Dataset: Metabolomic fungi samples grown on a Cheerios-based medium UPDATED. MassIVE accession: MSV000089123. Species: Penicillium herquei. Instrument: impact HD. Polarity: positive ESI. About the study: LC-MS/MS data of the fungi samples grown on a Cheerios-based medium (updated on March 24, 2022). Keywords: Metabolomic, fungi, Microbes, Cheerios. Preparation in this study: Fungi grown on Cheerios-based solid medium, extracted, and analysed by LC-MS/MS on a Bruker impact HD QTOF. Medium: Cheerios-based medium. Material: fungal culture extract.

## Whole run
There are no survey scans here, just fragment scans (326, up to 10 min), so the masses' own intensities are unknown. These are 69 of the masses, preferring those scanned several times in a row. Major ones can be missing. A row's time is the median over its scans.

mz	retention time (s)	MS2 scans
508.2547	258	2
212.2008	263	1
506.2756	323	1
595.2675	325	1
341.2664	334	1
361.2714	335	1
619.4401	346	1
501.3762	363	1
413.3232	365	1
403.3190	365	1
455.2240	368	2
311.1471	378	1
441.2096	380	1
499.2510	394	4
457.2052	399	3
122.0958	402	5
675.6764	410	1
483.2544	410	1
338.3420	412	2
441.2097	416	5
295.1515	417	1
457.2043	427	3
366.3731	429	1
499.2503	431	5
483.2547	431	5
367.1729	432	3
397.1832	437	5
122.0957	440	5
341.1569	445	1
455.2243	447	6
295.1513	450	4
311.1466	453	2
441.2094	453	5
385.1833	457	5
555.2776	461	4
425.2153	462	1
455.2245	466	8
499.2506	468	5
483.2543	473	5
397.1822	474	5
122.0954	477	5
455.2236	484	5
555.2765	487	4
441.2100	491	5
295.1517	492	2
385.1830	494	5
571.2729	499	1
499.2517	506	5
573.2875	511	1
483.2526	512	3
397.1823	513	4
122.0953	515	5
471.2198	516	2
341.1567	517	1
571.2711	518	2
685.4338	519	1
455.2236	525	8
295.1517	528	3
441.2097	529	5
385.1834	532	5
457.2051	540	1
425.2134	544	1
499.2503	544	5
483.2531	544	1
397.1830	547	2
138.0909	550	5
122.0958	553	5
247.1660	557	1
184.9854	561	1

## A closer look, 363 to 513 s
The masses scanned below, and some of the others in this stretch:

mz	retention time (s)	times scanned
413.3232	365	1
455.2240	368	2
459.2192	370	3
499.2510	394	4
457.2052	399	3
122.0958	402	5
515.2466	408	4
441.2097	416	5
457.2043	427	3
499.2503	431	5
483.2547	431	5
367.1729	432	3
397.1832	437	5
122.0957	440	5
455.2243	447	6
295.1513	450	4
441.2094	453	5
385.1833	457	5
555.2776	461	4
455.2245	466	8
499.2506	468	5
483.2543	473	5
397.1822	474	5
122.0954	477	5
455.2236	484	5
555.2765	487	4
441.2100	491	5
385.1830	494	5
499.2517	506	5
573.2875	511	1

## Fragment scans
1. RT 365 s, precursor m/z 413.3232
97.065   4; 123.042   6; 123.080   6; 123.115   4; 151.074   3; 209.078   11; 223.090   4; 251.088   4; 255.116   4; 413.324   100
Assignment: Formula: undetermined. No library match.

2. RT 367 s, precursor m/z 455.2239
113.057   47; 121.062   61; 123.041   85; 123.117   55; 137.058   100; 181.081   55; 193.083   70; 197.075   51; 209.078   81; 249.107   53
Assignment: Low-mass fragments fit 123.117 C9H15+. Formula: undetermined. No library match.

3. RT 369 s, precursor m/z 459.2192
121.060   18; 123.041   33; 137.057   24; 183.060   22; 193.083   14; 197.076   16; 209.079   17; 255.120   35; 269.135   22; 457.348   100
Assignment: Likely magnesium adduct ion: MgC16H38N3O8Cl+.

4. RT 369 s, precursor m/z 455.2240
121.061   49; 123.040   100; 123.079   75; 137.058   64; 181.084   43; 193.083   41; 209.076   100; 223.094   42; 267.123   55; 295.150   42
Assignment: Formula: undetermined. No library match.

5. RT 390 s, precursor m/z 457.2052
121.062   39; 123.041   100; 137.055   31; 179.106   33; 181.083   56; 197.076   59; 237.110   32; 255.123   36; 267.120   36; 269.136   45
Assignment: Ion C20H34NaO10+, likely [M+Na]+ of C20H34O10; structure open. This scan alone may not settle the call.
Annotated peaks: 179.106 = C11H15O2+

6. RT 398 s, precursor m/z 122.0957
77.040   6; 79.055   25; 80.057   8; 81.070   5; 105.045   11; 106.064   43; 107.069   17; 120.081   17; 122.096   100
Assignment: Ion C8H12N+, likely [M+H]+ of C8H11N; structure open.
Annotated peaks: 122.096 = C8H12N+ (precursor) | 106.064 = C7H8N+ loss of CH4 | 81.070 = C6H9+ loss of C2H3N | 79.055 = C6H7+ loss of C2H5N
Possible structures for C8H11N [M+H]+ (probability): 2,4,6-Trimethylpyridine, Cc1cc(C)nc(C)c1 0.21 | 3,5-Xylidine, Cc1cc(C)cc(N)c1 0.04 | 2,3-Xylidine, Cc1cccc(N)c1C 0.03 | 2,4-Dimethylaniline, Cc1ccc(N)c(C)c1 0.03 | other 0.69

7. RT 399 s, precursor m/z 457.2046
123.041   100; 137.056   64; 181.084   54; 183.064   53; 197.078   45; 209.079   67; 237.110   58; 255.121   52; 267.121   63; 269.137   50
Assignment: Ion C20H34NaO10+, likely [M+Na]+ of C20H34O10; structure open. This scan alone may not settle the call.

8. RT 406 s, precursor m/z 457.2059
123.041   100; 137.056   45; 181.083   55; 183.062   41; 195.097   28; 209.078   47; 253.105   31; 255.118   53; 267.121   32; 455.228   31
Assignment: Ion C20H34NaO10+, likely [M+Na]+ of C20H34O10; structure open. This scan alone may not settle the call.

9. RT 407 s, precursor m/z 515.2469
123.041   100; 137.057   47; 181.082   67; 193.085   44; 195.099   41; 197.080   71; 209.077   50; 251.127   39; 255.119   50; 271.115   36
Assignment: Tentative composition C21H35N6O9+. This spectrum alone may not be enough to confirm it.

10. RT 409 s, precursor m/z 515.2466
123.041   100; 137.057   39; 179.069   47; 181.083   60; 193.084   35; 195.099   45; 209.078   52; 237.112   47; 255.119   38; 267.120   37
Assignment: Tentative composition C21H35N6O9+. This spectrum alone may not be enough to confirm it.

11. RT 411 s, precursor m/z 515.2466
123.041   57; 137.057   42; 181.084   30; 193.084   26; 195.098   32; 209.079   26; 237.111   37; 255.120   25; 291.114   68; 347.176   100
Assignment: Tentative composition C21H35N6O9+. This spectrum alone may not be enough to confirm it.
Annotated peaks: 347.176 = C10H27N4O9+

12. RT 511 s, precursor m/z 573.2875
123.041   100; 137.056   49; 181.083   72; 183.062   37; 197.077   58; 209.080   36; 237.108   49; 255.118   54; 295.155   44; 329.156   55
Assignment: Formula candidates: C26H46NaO12+, score 0.14. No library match.

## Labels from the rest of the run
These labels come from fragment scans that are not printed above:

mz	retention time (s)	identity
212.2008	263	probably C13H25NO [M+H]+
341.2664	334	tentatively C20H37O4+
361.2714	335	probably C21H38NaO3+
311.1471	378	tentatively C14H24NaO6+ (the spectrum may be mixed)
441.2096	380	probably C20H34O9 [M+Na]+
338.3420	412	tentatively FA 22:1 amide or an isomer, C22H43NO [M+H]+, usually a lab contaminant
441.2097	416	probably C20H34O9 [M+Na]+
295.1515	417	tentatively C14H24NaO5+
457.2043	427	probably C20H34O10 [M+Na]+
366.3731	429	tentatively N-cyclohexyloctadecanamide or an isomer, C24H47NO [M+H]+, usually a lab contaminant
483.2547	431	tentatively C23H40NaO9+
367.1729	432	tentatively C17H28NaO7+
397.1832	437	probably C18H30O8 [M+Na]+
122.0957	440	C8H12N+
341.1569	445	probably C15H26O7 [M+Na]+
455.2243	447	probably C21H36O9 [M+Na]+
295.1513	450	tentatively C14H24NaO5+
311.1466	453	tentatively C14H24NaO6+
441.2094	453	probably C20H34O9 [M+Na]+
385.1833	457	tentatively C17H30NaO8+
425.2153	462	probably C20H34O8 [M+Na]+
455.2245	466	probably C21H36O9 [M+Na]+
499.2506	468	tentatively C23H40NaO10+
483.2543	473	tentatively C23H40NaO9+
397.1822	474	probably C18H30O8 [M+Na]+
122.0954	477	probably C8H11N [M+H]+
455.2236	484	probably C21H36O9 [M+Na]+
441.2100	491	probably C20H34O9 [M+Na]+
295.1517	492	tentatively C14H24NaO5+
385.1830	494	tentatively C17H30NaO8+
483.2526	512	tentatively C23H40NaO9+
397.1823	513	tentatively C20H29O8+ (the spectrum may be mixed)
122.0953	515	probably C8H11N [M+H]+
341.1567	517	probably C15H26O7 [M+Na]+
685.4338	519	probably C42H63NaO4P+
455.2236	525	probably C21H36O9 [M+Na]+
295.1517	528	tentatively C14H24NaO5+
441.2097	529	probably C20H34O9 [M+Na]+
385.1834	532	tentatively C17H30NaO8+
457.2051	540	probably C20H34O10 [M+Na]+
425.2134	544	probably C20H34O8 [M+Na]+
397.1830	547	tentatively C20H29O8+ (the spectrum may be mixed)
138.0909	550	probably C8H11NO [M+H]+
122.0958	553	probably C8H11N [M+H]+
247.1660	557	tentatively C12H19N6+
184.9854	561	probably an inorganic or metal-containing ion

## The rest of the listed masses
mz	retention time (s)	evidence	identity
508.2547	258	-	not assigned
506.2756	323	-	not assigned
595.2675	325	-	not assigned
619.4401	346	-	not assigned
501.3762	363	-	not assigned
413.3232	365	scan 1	not assigned
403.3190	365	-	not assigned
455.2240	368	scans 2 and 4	not assigned
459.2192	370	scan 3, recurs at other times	probably a magnesium adduct ion (perhaps background, or a peak's tail)
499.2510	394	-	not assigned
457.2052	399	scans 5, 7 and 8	probably C20H34O10 [M+Na]+
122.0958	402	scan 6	probably C8H11N [M+H]+
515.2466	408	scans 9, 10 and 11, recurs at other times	tentatively C21H35N6O9+ (perhaps background, or a peak's tail)
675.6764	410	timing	probably [2M+H]+ of the molecule that gives 338.3420 (tentatively FA 22:1 amide or an isomer), usually a lab contaminant
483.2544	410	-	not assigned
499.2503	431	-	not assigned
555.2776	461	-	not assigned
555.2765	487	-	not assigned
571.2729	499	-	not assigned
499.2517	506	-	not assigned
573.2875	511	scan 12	not assigned
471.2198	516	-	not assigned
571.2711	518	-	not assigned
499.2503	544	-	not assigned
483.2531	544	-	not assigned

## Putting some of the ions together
- At 412 s, 2 masses probably come from one molecule, tentatively FA 22:1 amide or an isomer (C22H43NO), usually a lab contaminant: 338.3420 [M+H]+ and 675.6764 [2M+H]+.